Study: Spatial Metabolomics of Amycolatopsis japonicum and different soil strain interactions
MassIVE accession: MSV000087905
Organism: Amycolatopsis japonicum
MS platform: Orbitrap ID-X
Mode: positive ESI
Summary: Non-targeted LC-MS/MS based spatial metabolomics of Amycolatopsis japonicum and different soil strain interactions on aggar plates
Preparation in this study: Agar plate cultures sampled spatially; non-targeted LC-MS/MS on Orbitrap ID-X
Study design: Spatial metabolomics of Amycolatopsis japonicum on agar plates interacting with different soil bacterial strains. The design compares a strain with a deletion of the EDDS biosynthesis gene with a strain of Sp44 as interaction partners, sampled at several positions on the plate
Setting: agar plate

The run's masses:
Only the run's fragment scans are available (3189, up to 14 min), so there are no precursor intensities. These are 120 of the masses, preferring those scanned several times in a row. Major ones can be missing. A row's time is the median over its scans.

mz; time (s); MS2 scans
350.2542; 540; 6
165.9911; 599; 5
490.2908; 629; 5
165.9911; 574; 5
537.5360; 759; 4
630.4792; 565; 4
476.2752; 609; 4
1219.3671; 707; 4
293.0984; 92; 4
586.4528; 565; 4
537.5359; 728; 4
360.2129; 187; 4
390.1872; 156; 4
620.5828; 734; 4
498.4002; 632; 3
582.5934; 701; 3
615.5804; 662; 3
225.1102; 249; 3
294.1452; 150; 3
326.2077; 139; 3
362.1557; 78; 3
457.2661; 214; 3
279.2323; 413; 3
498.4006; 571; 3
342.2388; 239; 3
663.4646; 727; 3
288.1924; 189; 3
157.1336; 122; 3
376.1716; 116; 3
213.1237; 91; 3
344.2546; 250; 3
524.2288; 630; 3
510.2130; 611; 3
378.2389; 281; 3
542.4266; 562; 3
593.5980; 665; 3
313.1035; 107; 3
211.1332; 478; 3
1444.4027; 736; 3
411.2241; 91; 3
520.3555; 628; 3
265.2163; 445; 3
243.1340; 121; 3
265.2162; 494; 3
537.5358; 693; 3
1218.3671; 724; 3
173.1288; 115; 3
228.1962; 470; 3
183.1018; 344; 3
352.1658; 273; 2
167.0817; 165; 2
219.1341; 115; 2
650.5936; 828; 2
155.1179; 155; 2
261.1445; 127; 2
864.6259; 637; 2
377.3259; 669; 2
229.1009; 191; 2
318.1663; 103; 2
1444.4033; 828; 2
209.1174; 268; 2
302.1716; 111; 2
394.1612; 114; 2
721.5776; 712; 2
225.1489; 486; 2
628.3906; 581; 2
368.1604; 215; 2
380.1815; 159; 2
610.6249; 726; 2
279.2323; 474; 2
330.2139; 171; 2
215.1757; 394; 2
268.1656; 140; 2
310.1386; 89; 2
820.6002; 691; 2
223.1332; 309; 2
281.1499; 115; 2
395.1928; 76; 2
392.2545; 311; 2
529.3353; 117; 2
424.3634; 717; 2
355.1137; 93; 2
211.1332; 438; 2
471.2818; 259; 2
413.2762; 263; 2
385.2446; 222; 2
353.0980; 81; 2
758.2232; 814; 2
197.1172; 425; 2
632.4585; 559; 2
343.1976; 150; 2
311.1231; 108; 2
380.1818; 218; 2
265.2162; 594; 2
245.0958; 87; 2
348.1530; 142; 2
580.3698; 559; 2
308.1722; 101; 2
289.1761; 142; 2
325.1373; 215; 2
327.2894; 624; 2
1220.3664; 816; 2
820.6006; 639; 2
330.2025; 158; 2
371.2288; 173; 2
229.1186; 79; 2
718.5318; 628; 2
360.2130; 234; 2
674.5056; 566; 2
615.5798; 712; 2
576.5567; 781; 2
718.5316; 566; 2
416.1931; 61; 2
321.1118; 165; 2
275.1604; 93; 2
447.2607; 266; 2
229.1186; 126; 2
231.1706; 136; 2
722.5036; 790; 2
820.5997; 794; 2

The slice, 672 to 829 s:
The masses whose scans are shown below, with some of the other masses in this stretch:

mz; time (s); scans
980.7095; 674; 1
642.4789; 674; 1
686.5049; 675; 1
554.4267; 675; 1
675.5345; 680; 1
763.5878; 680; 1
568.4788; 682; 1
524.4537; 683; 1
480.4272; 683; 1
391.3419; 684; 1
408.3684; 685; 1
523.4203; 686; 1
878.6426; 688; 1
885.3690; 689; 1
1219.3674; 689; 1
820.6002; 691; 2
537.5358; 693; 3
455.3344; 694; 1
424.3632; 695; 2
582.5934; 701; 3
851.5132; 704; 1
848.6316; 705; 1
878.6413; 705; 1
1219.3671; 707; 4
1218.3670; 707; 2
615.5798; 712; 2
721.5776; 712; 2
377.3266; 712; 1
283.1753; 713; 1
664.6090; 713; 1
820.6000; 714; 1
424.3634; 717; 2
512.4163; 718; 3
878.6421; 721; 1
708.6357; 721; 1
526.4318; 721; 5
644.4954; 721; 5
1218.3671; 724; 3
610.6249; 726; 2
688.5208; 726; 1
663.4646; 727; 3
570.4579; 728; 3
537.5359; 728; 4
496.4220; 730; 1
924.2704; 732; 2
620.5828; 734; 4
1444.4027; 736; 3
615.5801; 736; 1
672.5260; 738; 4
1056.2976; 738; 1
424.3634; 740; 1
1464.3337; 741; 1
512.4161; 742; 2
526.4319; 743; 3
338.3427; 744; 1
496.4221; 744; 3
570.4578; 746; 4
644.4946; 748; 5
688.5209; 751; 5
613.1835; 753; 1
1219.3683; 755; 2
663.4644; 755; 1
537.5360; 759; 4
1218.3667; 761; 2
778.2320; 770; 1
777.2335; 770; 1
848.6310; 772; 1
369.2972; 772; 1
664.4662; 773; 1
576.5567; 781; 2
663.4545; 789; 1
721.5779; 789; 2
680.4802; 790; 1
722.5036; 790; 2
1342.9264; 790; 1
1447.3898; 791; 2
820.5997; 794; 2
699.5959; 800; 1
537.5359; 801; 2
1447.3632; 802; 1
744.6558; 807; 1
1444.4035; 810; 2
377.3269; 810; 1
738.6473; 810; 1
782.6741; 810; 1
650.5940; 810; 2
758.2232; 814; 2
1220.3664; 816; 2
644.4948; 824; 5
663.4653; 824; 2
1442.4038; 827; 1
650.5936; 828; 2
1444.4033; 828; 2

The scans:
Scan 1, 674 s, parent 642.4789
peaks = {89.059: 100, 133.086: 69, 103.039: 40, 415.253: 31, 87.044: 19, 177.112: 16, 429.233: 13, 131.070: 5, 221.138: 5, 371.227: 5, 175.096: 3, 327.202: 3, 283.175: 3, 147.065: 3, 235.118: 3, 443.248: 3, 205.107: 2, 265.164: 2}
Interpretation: Ion C32H68NO11+, likely [M+NH4]+ of C32H64O11; structure open.
Chance of each structure for C32H64O11 [M+NH4]+: 0.10 CCCCCCCCCCCCCCOC(=O)COCCOCCOCCOCCOCCOCCOCCOCCO (in silico); 0.04 CCCCCCCCCCOCCOCCOCCOCCOCCOCCOCCOCCOCC(=O)OC(C)(C)C; 0.86 something else
Assigned peaks: 429.233 C18H37O11+; 415.253 C18H39O10+; 371.227 C16H35O9+; 221.138 C10H21O5+; 177.112 C8H17O4+; 133.086 C6H13O3+; 131.070 C6H11O3+; 103.039 C4H7O3+; 89.059 C4H9O2+; 87.044 C4H7O2+

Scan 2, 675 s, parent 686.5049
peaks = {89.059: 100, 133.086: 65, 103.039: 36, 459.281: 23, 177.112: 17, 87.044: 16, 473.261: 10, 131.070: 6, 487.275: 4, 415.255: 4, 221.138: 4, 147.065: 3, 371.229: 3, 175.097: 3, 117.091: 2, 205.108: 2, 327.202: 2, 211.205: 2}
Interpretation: Ion C34H72NO12+, likely [M+NH4]+ of C34H68O12; structure open.
Chance of each structure for C34H68O12 [M+NH4]+: 0.48 CCCCCCCCCCCCCC(=O)OCCOCCOCCOCCOCCOCCOCCOCCOCCOCCO; 0.03 CCCCCCCCCCCCCCOCCOCCOCCOCCOCCOCCOCCOCCOCCOCC(=O)O; 0.49 something else
Assigned peaks: 487.275 C21H43O12+; 459.281 C20H43O11+; 177.112 C8H17O4+; 133.086 C6H13O3+; 131.070 C6H11O3+; 103.039 C4H7O3+; 89.059 C4H9O2+; 87.044 C4H7O2+

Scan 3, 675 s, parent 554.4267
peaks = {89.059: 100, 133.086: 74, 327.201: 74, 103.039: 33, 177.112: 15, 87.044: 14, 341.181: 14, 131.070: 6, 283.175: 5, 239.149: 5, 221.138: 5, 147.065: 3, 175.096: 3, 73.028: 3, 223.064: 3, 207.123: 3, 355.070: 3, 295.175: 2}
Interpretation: Ion C28H60NO9+, likely [M+NH4]+ of C28H56O9; structure open. Likely class: Carboxylic acids and derivatives.
Assigned peaks: 341.181 C14H29O9+; 327.201 C14H31O8+; 283.175 C12H27O7+; 239.149 C10H23O6+; 221.138 C10H21O5+; 177.112 C8H17O4+; 133.086 C6H13O3+; 131.070 C6H11O3+; 103.039 C4H7O3+; 89.059 C4H9O2+; 87.044 C4H7O2+

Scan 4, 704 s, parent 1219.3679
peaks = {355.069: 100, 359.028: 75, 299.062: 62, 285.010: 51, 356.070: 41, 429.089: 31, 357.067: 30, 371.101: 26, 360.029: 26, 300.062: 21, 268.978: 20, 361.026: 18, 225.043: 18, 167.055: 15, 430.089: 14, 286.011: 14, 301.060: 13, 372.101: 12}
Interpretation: Reads as siloxane background ion.

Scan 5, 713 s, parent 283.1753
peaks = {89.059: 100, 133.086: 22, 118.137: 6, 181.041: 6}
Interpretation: Composition C12H27O7+; not identified further. Likely class: Organooxygen compounds. Possibly formed in the source.
Assigned peaks: 133.086 C6H13O3+; 89.059 C4H9O2+

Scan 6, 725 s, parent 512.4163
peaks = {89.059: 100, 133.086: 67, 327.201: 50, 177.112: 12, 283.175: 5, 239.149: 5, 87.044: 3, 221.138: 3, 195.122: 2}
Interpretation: Ion C26H58NO8+, likely [M+NH4]+ of C26H54O8; structure open. Likely class: Organooxygen compounds.
Assigned peaks: 327.201 C14H31O8+; 283.175 C12H27O7+; 239.149 C10H23O6+; 177.112 C8H17O4+; 133.086 C6H13O3+; 89.059 C4H9O2+

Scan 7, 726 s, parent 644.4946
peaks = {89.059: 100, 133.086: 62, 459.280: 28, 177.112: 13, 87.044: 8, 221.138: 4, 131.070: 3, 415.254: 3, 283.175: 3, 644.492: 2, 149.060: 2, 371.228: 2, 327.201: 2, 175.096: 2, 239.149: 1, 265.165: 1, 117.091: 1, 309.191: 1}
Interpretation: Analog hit: Polidocanol | CCCCCCCCCCCCOCCOCCOCCOCCOCCOCCOCCOCCOCCO | [M+NH4]+ | delta +44.0262 | +C2H4O. So [M+NH4]+ of C32H66O11. The scaffold is a hypothesis.
Assigned peaks: 644.492 C32H70NO11+ precursor; 459.280 C20H43O11+; 415.254 C18H39O10+; 371.228 C16H35O9+; 327.201 C14H31O8+; 309.191 C14H29O7+; 283.175 C12H27O7+; 265.165 C12H25O6+; 239.149 C10H23O6+; 221.138 C10H21O5+; 177.112 C8H17O4+; 175.096 C8H15O4+; 133.086 C6H13O3+; 131.070 C6H11O3+; 117.091 C6H13O2+; 89.059 C4H9O2+; 87.044 C4H7O2+

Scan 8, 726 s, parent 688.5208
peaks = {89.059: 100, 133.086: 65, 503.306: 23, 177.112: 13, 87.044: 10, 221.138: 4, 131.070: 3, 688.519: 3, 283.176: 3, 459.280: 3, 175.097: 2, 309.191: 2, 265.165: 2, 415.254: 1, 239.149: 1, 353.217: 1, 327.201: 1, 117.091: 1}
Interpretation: Level 3: related to the [M+NH4]+ ion of Polidocanol, CCCCCCCCCCCCOCCOCCOCCOCCOCCOCCOCCOCCOCCO, with +C4H8O2 (+88.0524 Da). So [M+NH4]+ of C34H70O12. Treat the relationship as a lead only.
Assigned peaks: 688.519 C34H74NO12+ precursor; 503.306 C22H47O12+; 459.280 C20H43O11+; 415.254 C18H39O10+; 353.217 C16H33O8+; 327.201 C14H31O8+; 309.191 C14H29O7+; 283.176 C12H27O7+; 265.165 C12H25O6+; 239.149 C10H23O6+; 221.138 C10H21O5+; 177.112 C8H17O4+; 175.097 C8H15O4+; 133.086 C6H13O3+; 131.070 C6H11O3+; 117.091 C6H13O2+; 89.059 C4H9O2+; 87.044 C4H7O2+

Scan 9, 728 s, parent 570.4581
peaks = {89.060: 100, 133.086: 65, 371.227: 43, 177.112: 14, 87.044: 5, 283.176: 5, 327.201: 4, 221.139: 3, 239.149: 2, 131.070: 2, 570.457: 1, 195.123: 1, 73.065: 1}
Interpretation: Ion C29H64NO9+, likely [M+NH4]+ of C29H60O9; structure open. Likely class: Organooxygen compounds.
Chance of each structure for C29H60O9 [M+NH4]+: 0.26 CCCCCCCCCCCC(C)OCCOCCOCCOCCOCCOCCOCCOCCO; 0.14 CCCCCCCCCCCCCOCCOCCOCCOCCOCCOCCOCCOCCO; 0.04 CCCCCCCCCCC(CC)OCCOCCOCCOCCOCCOCCOCCOCCO (in silico); 0.03 CCCCCCC(CCCCCC)OCCOCCOCCOCCOCCOCCOCCOCCO (in silico); 0.53 something else
Assigned peaks: 570.457 C29H64NO9+ precursor; 371.227 C16H35O9+; 283.176 C12H27O7+; 177.112 C8H17O4+; 133.086 C6H13O3+; 89.060 C4H9O2+; 87.044 C4H7O2+

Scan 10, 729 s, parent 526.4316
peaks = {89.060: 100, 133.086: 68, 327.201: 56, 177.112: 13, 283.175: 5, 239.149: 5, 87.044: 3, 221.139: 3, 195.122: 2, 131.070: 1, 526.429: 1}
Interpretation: Ion C27H60NO8+, likely [M+NH4]+ of C27H56O8; structure open. Likely class: Organooxygen compounds.
Chance of each structure for C27H56O8 [M+NH4]+: 0.19 CCCCCCCCCCCCCOCCOCCOCCOCCOCCOCCOCCO; 0.10 CCCCCCCCCCCC(C)OCCOCCOCCOCCOCCOCCOCCO (in silico); 0.71 something else
Assigned peaks: 526.429 C27H60NO8+ precursor; 327.201 C14H31O8+; 283.175 C12H27O7+; 239.149 C10H23O6+

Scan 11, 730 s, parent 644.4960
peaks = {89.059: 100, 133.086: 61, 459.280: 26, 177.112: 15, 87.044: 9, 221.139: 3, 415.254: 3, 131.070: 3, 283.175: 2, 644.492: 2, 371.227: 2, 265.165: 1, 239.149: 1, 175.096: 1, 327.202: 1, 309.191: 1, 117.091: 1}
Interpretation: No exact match. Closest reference: Polidocanol, CCCCCCCCCCCCOCCOCCOCCOCCOCCOCCOCCOCCOCCO ([M+NH4]+ 600.4681), shifted by +44.0262 (+C2H4O). That gives C32H66O11 ([M+NH4]+). The link is tentative.
Assigned peaks: 644.492 C32H70NO11+ precursor; 459.280 C20H43O11+; 415.254 C18H39O10+; 371.227 C16H35O9+; 327.202 C14H31O8+; 309.191 C14H29O7+; 283.175 C12H27O7+; 265.165 C12H25O6+; 239.149 C10H23O6+; 221.139 C10H21O5+; 177.112 C8H17O4+; 175.096 C8H15O4+; 133.086 C6H13O3+; 131.070 C6H11O3+; 117.091 C6H13O2+; 89.059 C4H9O2+; 87.044 C4H7O2+

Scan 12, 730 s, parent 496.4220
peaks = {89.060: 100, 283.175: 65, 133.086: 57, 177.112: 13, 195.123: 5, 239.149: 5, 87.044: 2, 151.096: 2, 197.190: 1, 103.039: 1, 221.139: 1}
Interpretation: Ion C26H58NO7+, likely [M+NH4]+ of C26H54O7; structure open. Likely class: Organooxygen compounds.
Assigned peaks: 283.175 C12H27O7+; 239.149 C10H23O6+; 195.123 C8H19O5+

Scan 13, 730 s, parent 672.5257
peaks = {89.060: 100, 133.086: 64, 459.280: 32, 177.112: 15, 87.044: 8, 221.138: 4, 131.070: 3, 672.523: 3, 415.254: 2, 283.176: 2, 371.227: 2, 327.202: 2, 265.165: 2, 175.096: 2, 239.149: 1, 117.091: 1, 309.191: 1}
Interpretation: Ion C34H74NO11+, likely [M+NH4]+ of C34H70O11; structure open. Likely class: Organooxygen compounds.
Chance of each structure for C34H70O11 [M+NH4]+: 0.28 CCCCCCCCCCCCCCOCCOCCOCCOCCOCCOCCOCCOCCOCCOCCO; 0.05 CCCCCCCCCCCCC(C)OCCOCCOCCOCCOCCOCCOCCOCCOCCOCCO (in silico); 0.67 something else
Assigned peaks: 672.523 C34H74NO11+ precursor; 459.280 C20H43O11+; 177.112 C8H17O4+; 133.086 C6H13O3+; 89.060 C4H9O2+; 87.044 C4H7O2+

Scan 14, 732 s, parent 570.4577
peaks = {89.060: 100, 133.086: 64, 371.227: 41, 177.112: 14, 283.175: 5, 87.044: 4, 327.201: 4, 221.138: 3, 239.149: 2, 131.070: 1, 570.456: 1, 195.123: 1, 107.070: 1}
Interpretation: Ion C29H64NO9+, likely [M+NH4]+ of C29H60O9; structure open. Likely class: Organooxygen compounds.
Chance of each structure for C29H60O9 [M+NH4]+: 0.26 CCCCCCCCCCCC(C)OCCOCCOCCOCCOCCOCCOCCOCCO; 0.14 CCCCCCCCCCCCCOCCOCCOCCOCCOCCOCCOCCOCCO; 0.04 CCCCCCCCCCC(CC)OCCOCCOCCOCCOCCOCCOCCOCCO (in silico); 0.03 CCCCCCC(CCCCCC)OCCOCCOCCOCCOCCOCCOCCOCCO (in silico); 0.53 something else
Assigned peaks: 570.456 C29H64NO9+ precursor; 371.227 C16H35O9+; 283.175 C12H27O7+; 177.112 C8H17O4+; 133.086 C6H13O3+; 89.060 C4H9O2+; 87.044 C4H7O2+

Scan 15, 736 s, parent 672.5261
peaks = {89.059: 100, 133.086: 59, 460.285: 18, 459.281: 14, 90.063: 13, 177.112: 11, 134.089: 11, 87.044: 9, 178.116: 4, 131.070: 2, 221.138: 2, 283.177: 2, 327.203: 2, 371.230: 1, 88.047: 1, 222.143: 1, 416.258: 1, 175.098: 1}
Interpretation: Ion C34H74NO11+, likely [M+NH4]+ of C34H70O11; structure open.
Chance of each structure for C34H70O11 [M+NH4]+: 0.28 CCCCCCCCCCCCCCOCCOCCOCCOCCOCCOCCOCCOCCOCCOCCO; 0.05 CCCCCCCCCCCCC(C)OCCOCCOCCOCCOCCOCCOCCOCCOCCOCCO (in silico); 0.67 something else
Assigned peaks: 459.281 C20H43O11+; 177.112 C8H17O4+; 133.086 C6H13O3+; 89.059 C4H9O2+; 87.044 C4H7O2+

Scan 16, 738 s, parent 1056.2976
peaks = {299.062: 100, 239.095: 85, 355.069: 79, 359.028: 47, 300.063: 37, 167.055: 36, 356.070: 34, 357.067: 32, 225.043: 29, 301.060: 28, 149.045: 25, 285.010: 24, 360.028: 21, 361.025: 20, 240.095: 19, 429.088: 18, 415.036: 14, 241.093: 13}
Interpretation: Reads as siloxane background ion.

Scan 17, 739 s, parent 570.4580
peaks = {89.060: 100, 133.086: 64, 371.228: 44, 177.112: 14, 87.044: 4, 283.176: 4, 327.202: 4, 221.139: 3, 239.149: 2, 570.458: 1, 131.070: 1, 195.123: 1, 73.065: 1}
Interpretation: Ion C29H64NO9+, likely [M+NH4]+ of C29H60O9; structure open. Likely class: Organooxygen compounds.
Chance of each structure for C29H60O9 [M+NH4]+: 0.26 CCCCCCCCCCCC(C)OCCOCCOCCOCCOCCOCCOCCOCCO; 0.14 CCCCCCCCCCCCCOCCOCCOCCOCCOCCOCCOCCOCCO; 0.04 CCCCCCCCCCC(CC)OCCOCCOCCOCCOCCOCCOCCOCCO (in silico); 0.03 CCCCCCC(CCCCCC)OCCOCCOCCOCCOCCOCCOCCOCCO (in silico); 0.53 something else
Assigned peaks: 570.458 C29H64NO9+ precursor; 371.228 C16H35O9+; 327.202 C14H31O8+; 283.176 C12H27O7+; 177.112 C8H17O4+; 133.086 C6H13O3+; 89.060 C4H9O2+; 87.044 C4H7O2+

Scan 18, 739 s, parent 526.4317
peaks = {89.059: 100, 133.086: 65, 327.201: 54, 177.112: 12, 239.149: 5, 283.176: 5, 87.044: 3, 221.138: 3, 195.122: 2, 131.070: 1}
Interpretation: Ion C27H60NO8+, likely [M+NH4]+ of C27H56O8; structure open. Likely class: Organooxygen compounds.
Chance of each structure for C27H56O8 [M+NH4]+: 0.19 CCCCCCCCCCCCCOCCOCCOCCOCCOCCOCCOCCO; 0.10 CCCCCCCCCCCC(C)OCCOCCOCCOCCOCCOCCOCCO (in silico); 0.71 something else
Assigned peaks: 327.201 C14H31O8+; 283.176 C12H27O7+; 239.149 C10H23O6+

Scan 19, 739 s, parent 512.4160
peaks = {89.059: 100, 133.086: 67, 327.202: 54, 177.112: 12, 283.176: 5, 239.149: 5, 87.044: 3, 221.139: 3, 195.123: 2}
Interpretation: Ion C26H58NO8+, likely [M+NH4]+ of C26H54O8; structure open. Likely class: Organooxygen compounds.
Assigned peaks: 327.202 C14H31O8+; 283.176 C12H27O7+; 239.149 C10H23O6+; 177.112 C8H17O4+; 133.086 C6H13O3+; 89.059 C4H9O2+

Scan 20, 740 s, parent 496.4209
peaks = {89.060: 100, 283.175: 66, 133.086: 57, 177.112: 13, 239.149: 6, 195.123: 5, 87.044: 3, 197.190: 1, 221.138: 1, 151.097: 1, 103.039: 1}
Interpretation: Ion C26H58NO7+, likely [M+NH4]+ of C26H54O7; structure open. Likely class: Organooxygen compounds.
Assigned peaks: 283.175 C12H27O7+; 239.149 C10H23O6+; 195.123 C8H19O5+

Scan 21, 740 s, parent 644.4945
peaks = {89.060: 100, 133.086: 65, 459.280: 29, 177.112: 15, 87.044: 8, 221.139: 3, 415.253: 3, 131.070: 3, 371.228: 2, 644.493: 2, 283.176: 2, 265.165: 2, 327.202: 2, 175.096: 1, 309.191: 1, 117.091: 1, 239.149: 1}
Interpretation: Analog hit: Polidocanol | CCCCCCCCCCCCOCCOCCOCCOCCOCCOCCOCCOCCOCCO | [M+NH4]+ | delta +44.0262 | +C2H4O. Likely C32H66O11, observed as [M+NH4]+. Treat the relationship as a lead only.
Assigned peaks: 644.493 C32H70NO11+ precursor; 459.280 C20H43O11+; 415.253 C18H39O10+; 371.228 C16H35O9+; 327.202 C14H31O8+; 309.191 C14H29O7+; 283.176 C12H27O7+; 265.165 C12H25O6+; 239.149 C10H23O6+; 221.139 C10H21O5+; 177.112 C8H17O4+; 175.096 C8H15O4+; 133.086 C6H13O3+; 131.070 C6H11O3+; 117.091 C6H13O2+; 89.060 C4H9O2+; 87.044 C4H7O2+

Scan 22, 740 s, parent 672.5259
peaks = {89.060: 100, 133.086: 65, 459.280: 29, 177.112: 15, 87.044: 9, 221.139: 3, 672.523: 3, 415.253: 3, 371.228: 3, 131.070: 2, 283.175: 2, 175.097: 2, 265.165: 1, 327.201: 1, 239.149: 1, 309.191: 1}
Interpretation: Ion C34H74NO11+, likely [M+NH4]+ of C34H70O11; structure open. Likely class: Organooxygen compounds.
Chance of each structure for C34H70O11 [M+NH4]+: 0.28 CCCCCCCCCCCCCCOCCOCCOCCOCCOCCOCCOCCOCCOCCOCCO; 0.05 CCCCCCCCCCCCC(C)OCCOCCOCCOCCOCCOCCOCCOCCOCCOCCO (in silico); 0.67 something else
Assigned peaks: 672.523 C34H74NO11+ precursor; 459.280 C20H43O11+; 177.112 C8H17O4+; 133.086 C6H13O3+; 89.060 C4H9O2+; 87.044 C4H7O2+

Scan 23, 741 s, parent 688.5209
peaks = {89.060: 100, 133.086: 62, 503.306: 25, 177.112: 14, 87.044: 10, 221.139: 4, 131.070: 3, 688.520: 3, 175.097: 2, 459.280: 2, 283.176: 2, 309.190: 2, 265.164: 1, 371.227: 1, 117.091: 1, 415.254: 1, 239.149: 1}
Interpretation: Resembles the [M+NH4]+ spectrum of Polidocanol (CCCCCCCCCCCCOCCOCCOCCOCCOCCOCCOCCOCCOCCO, m/z 600.4681); the precursor differs by +C4H8O2. That gives C34H70O12 ([M+NH4]+). Treat the relationship as a lead only.
Assigned peaks: 688.520 C34H74NO12+ precursor; 503.306 C22H47O12+; 459.280 C20H43O11+; 415.254 C18H39O10+; 371.227 C16H35O9+; 309.190 C14H29O7+; 265.164 C12H25O6+; 239.149 C10H23O6+; 221.139 C10H21O5+; 177.112 C8H17O4+; 175.097 C8H15O4+; 133.086 C6H13O3+; 131.070 C6H11O3+; 117.091 C6H13O2+; 89.060 C4H9O2+; 87.044 C4H7O2+

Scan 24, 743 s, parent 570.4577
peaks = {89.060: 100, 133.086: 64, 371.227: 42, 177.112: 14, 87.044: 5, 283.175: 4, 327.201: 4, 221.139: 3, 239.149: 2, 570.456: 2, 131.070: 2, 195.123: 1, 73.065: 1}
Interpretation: Ion C29H64NO9+, likely [M+NH4]+ of C29H60O9; structure open. Likely class: Organooxygen compounds.
Chance of each structure for C29H60O9 [M+NH4]+: 0.26 CCCCCCCCCCCC(C)OCCOCCOCCOCCOCCOCCOCCOCCO; 0.14 CCCCCCCCCCCCCOCCOCCOCCOCCOCCOCCOCCOCCO; 0.04 CCCCCCCCCCC(CC)OCCOCCOCCOCCOCCOCCOCCOCCO (in silico); 0.03 CCCCCCC(CCCCCC)OCCOCCOCCOCCOCCOCCOCCOCCO (in silico); 0.53 something else
Assigned peaks: 570.456 C29H64NO9+ precursor; 371.227 C16H35O9+; 177.112 C8H17O4+; 133.086 C6H13O3+; 89.060 C4H9O2+; 87.044 C4H7O2+

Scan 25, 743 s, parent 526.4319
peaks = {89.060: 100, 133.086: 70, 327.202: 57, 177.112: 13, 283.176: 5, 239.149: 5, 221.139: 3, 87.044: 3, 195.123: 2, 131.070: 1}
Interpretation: Ion C27H60NO8+, likely [M+NH4]+ of C27H56O8; structure open. Likely class: Organooxygen compounds.
Chance of each structure for C27H56O8 [M+NH4]+: 0.19 CCCCCCCCCCCCCOCCOCCOCCOCCOCCOCCOCCO; 0.10 CCCCCCCCCCCC(C)OCCOCCOCCOCCOCCOCCOCCO (in silico); 0.71 something else
Assigned peaks: 327.202 C14H31O8+; 283.176 C12H27O7+; 239.149 C10H23O6+

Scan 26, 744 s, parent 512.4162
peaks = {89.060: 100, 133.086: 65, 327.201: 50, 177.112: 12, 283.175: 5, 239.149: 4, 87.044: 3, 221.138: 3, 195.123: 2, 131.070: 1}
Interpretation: Ion C26H58NO8+, likely [M+NH4]+ of C26H54O8; structure open. Likely class: Organooxygen compounds.
Assigned peaks: 327.201 C14H31O8+; 283.175 C12H27O7+; 239.149 C10H23O6+; 177.112 C8H17O4+; 133.086 C6H13O3+; 89.060 C4H9O2+

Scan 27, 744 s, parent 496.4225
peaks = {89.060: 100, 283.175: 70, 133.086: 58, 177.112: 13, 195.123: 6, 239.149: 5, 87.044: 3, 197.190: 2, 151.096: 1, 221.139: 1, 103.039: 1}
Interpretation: Ion C26H58NO7+, likely [M+NH4]+ of C26H54O7; structure open.
Assigned peaks: 283.175 C12H27O7+; 239.149 C10H23O6+; 195.123 C8H19O5+

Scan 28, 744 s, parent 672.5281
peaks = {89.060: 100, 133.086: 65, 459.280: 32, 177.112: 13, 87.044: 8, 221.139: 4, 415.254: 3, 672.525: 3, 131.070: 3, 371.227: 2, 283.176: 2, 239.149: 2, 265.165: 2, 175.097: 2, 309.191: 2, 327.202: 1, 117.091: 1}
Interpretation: Ion C34H74NO11+, likely [M+NH4]+ of C34H70O11; structure open. Likely class: Organooxygen compounds.
Chance of each structure for C34H70O11 [M+NH4]+: 0.28 CCCCCCCCCCCCCCOCCOCCOCCOCCOCCOCCOCCOCCOCCOCCO; 0.05 CCCCCCCCCCCCC(C)OCCOCCOCCOCCOCCOCCOCCOCCOCCOCCO (in silico); 0.67 something else
Assigned peaks: 672.525 C34H74NO11+ precursor; 459.280 C20H43O11+; 177.112 C8H17O4+; 133.086 C6H13O3+; 89.060 C4H9O2+; 87.044 C4H7O2+

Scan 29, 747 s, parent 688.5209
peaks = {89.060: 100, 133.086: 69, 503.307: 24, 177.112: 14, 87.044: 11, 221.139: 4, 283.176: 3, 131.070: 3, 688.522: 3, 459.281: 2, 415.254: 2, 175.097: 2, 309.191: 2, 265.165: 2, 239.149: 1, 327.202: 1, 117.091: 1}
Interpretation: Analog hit: Polidocanol | CCCCCCCCCCCCOCCOCCOCCOCCOCCOCCOCCOCCOCCO | [M+NH4]+ | delta +88.0524 | +C4H8O2. Likely C34H70O12, observed as [M+NH4]+. The scaffold is a hypothesis.
Assigned peaks: 688.522 C34H74NO12+ precursor; 503.307 C22H47O12+; 415.254 C18H39O10+; 309.191 C14H29O7+; 265.165 C12H25O6+; 239.149 C10H23O6+; 221.139 C10H21O5+; 177.112 C8H17O4+; 175.097 C8H15O4+; 133.086 C6H13O3+; 131.070 C6H11O3+; 117.091 C6H13O2+; 89.060 C4H9O2+; 87.044 C4H7O2+

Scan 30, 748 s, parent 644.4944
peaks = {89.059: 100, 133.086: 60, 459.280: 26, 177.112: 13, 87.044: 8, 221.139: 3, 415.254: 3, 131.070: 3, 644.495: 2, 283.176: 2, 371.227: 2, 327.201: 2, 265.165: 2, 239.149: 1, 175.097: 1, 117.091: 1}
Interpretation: Level 3: related to the [M+NH4]+ ion of Polidocanol, CCCCCCCCCCCCOCCOCCOCCOCCOCCOCCOCCOCCOCCO, with +C2H4O (+44.0262 Da). That gives C32H66O11 ([M+NH4]+). The link is tentative.
Assigned peaks: 644.495 C32H70NO11+ precursor; 459.280 C20H43O11+; 415.254 C18H39O10+; 371.227 C16H35O9+; 327.201 C14H31O8+; 265.165 C12H25O6+; 239.149 C10H23O6+; 221.139 C10H21O5+; 177.112 C8H17O4+; 175.097 C8H15O4+; 133.086 C6H13O3+; 131.070 C6H11O3+; 117.091 C6H13O2+; 89.059 C4H9O2+; 87.044 C4H7O2+

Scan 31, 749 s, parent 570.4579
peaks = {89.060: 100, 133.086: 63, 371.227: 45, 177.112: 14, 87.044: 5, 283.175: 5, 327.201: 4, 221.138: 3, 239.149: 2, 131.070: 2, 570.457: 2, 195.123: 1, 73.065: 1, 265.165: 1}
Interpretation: Ion C29H64NO9+, likely [M+NH4]+ of C29H60O9; structure open. Likely class: Organooxygen compounds.
Chance of each structure for C29H60O9 [M+NH4]+: 0.26 CCCCCCCCCCCC(C)OCCOCCOCCOCCOCCOCCOCCOCCO; 0.14 CCCCCCCCCCCCCOCCOCCOCCOCCOCCOCCOCCOCCO; 0.04 CCCCCCCCCCC(CC)OCCOCCOCCOCCOCCOCCOCCOCCO (in silico); 0.03 CCCCCCC(CCCCCC)OCCOCCOCCOCCOCCOCCOCCOCCO (in silico); 0.53 something else
Assigned peaks: 570.457 C29H64NO9+ precursor; 371.227 C16H35O9+; 327.201 C14H31O8+; 283.175 C12H27O7+; 177.112 C8H17O4+; 133.086 C6H13O3+; 89.060 C4H9O2+; 87.044 C4H7O2+

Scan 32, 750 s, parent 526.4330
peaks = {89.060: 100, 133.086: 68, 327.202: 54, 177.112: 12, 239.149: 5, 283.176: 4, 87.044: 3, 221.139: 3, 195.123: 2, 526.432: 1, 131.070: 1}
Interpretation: Ion C27H60NO8+, likely [M+NH4]+ of C27H56O8; structure open. Likely class: Organooxygen compounds.
Chance of each structure for C27H56O8 [M+NH4]+: 0.19 CCCCCCCCCCCCCOCCOCCOCCOCCOCCOCCOCCO; 0.10 CCCCCCCCCCCC(C)OCCOCCOCCOCCOCCOCCOCCO (in silico); 0.71 something else
Assigned peaks: 526.432 C27H60NO8+ precursor; 327.202 C14H31O8+; 283.176 C12H27O7+; 239.149 C10H23O6+

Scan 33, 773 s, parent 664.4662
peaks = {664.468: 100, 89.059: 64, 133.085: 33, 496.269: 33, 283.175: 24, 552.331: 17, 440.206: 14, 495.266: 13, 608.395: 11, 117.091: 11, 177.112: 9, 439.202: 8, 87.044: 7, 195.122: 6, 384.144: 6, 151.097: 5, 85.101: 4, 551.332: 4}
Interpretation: By mass alone: 151.097 C6H15O4+, 133.085 C6H13O3+, 117.091 C6H13O2+, 89.059 C4H9O2+, 87.044 C4H7O2+, 85.101 C6H13+. Possible markers: 133.085 (polyethylene glycol unit), 89.059 (polyethylene glycol unit). No formula scored well. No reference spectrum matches.

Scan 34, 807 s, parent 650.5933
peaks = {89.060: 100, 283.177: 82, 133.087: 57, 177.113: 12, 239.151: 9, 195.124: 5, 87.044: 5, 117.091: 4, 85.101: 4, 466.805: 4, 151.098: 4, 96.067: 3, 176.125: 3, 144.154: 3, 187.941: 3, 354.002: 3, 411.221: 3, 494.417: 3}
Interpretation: Ion formula probably C37H80NO7+.
Chance of each structure for C37H76O7 [M+NH4]+: 0.21 CCCCCCCCCCCCCCCCCCCCCCCCCOCCOCCOCCOCCOCCOCCO (in silico); 0.79 something else
Assigned peaks: 117.091 C6H13O2+; 87.044 C4H7O2+; 85.101 C6H13+

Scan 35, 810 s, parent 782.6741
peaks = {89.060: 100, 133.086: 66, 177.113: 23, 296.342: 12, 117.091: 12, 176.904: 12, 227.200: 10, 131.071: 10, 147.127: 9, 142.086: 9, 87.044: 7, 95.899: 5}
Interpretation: By mass alone: 142.086 C7H12NO2+, 133.086 C6H13O3+, 131.071 C6H11O3+, 117.091 C6H13O2+, 89.060 C4H9O2+, 87.044 C4H7O2+. Possible markers: 133.086 (polyethylene glycol unit), 89.060 (polyethylene glycol unit). No formula scored well. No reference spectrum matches.

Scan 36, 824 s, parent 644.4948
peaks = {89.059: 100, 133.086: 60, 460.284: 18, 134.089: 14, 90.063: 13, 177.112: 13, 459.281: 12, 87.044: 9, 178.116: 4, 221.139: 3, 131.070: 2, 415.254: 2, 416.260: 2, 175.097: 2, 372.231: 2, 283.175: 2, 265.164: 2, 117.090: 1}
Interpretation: Ion C32H70NO11+, likely [M+NH4]+ of C32H66O11; structure open. Likely class: Organooxygen compounds.
Chance of each structure for C32H66O11 [M+NH4]+: 0.37 CCCCCCCCCCCCOCCOCCOCCOCCOCCOCCOCCOCCOCCOCCO; 0.06 CC(C)CC(C)CC(CC(C)C)OCCOCCOCCOCCOCCOCCOCCOCCOCCOCCO; 0.04 CCCCCCCCCCC(C)OCCOCCOCCOCCOCCOCCOCCOCCOCCOCCO (in silico); 0.53 something else
Assigned peaks: 459.281 C20H43O11+; 177.112 C8H17O4+; 133.086 C6H13O3+; 89.059 C4H9O2+; 87.044 C4H7O2+

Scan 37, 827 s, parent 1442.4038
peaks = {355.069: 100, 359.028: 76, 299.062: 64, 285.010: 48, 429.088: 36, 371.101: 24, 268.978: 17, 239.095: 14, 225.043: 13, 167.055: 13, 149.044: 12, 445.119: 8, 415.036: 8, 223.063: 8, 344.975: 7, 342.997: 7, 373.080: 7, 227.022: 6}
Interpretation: Reads as siloxane background ion.

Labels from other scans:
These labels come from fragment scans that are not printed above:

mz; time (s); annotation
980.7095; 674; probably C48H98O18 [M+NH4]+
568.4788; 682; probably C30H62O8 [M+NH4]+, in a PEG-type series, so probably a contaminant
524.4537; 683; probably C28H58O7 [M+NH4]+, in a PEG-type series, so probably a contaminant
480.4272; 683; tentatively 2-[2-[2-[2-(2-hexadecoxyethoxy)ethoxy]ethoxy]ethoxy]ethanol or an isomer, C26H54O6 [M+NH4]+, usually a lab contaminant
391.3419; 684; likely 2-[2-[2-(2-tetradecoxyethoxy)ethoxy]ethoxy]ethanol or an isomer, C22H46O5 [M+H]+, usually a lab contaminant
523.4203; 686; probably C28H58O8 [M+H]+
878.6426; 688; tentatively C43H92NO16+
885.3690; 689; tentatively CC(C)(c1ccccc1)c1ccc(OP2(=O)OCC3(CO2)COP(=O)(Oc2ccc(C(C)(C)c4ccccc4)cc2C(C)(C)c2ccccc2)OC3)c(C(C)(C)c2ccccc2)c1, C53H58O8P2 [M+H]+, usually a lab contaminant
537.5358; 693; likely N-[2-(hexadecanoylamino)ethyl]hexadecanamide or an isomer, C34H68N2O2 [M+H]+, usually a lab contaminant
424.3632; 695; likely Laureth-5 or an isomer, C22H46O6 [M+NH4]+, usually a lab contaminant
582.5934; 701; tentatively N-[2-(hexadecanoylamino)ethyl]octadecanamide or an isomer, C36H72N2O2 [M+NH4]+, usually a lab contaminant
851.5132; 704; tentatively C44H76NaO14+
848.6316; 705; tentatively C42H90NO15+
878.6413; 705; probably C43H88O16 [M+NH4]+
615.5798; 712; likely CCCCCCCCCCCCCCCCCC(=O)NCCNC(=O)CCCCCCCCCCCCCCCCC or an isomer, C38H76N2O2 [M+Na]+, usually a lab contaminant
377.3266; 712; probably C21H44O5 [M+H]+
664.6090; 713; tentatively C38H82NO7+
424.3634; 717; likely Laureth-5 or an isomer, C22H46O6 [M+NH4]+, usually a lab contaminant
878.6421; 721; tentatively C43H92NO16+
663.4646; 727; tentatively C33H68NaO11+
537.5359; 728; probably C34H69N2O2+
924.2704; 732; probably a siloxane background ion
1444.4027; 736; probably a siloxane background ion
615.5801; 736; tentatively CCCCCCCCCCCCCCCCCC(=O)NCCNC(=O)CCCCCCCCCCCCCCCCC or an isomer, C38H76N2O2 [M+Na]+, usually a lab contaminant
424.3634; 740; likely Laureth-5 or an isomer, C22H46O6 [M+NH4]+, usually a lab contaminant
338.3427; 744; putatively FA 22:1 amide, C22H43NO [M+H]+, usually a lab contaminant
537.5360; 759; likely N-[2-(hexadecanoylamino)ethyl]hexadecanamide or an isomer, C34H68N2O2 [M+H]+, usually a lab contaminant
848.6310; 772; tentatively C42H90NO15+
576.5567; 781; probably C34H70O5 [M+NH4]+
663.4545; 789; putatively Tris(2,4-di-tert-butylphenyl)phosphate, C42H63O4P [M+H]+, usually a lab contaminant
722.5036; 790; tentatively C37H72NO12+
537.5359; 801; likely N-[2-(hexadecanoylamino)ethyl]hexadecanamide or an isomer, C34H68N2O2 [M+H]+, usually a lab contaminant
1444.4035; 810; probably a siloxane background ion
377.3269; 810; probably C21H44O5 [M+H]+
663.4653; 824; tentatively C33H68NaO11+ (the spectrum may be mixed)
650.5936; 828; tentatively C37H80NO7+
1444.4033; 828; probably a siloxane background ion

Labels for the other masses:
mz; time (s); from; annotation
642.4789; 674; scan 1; probably C32H64O11 [M+NH4]+
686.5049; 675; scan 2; probably C34H68O12 [M+NH4]+
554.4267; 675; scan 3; probably C28H56O9 [M+NH4]+
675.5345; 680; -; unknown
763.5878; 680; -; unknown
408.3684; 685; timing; probably [M+NH4]+ of the molecule that gives 391.3419 (C22H46O5), usually a lab contaminant
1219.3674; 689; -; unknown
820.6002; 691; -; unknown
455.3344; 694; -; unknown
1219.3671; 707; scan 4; probably a siloxane background ion
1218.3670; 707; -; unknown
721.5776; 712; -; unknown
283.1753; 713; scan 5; C12H27O7+
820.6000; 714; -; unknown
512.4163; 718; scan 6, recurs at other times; probably C26H54O8 [M+NH4]+ (perhaps background, or a peak's tail)
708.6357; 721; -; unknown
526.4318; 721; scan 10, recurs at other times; probably C27H56O8 [M+NH4]+ (perhaps background, or a peak's tail)
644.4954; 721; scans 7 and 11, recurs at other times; probably C32H66O11 [M+NH4]+ (perhaps background, or a peak's tail)
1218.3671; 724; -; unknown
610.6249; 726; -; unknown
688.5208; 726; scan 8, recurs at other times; probably C34H70O12 [M+NH4]+ (perhaps background, or a peak's tail)
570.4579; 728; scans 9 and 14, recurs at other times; probably C29H60O9 [M+NH4]+ (perhaps background, or a peak's tail)
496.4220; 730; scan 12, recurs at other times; probably C26H54O7 [M+NH4]+ (perhaps background, or a peak's tail)
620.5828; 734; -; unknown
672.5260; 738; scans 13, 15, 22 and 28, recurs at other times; probably C34H70O11 [M+NH4]+ (perhaps background, or a peak's tail)
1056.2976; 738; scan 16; probably a siloxane background ion
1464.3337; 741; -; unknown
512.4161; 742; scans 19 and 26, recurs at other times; probably C26H54O8 [M+NH4]+ (perhaps background, or a peak's tail)
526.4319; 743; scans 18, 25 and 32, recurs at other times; probably C27H56O8 [M+NH4]+ (perhaps background, or a peak's tail)
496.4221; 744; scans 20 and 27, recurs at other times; probably C26H54O7 [M+NH4]+ (perhaps background, or a peak's tail)
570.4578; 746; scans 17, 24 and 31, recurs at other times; probably C29H60O9 [M+NH4]+ (perhaps background, or a peak's tail)
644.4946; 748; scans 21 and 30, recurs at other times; probably C32H66O11 [M+NH4]+ (perhaps background, or a peak's tail)
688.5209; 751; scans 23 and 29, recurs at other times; probably C34H70O12 [M+NH4]+ (perhaps background, or a peak's tail)
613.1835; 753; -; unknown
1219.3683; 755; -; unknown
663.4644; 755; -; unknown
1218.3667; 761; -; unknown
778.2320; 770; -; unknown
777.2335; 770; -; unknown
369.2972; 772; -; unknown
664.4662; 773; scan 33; unknown
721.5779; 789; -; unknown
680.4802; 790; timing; probably [M+NH4]+ of the molecule that gives 663.4545 (putatively Tris(2,4-di-tert-butylphenyl)phosphate), usually a lab contaminant
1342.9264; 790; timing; probably [2M+NH4]+ of the molecule that gives 663.4545 (putatively Tris(2,4-di-tert-butylphenyl)phosphate), usually a lab contaminant
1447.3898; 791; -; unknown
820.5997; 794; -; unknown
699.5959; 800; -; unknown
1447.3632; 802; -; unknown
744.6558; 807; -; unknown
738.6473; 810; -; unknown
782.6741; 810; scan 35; unknown
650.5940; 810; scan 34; tentatively C37H80NO7+
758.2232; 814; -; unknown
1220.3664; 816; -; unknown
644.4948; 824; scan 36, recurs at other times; probably C32H66O11 [M+NH4]+ (perhaps background, or a peak's tail)
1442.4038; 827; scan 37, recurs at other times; probably a siloxane background ion (perhaps background, or a peak's tail)

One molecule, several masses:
- At 684 s, 2 masses probably come from one molecule, likely 2-[2-[2-(2-tetradecoxyethoxy)ethoxy]ethoxy]ethanol or an isomer (C22H46O5), usually a lab contaminant: 391.3419 [M+H]+ and 408.3684 [M+NH4]+.
- At 789 s, 3 masses probably come from one molecule, putatively Tris(2,4-di-tert-butylphenyl)phosphate (C42H63O4P), usually a lab contaminant: 663.4545 [M+H]+, 680.4802 [M+NH4]+ and 1342.9264 [2M+NH4]+.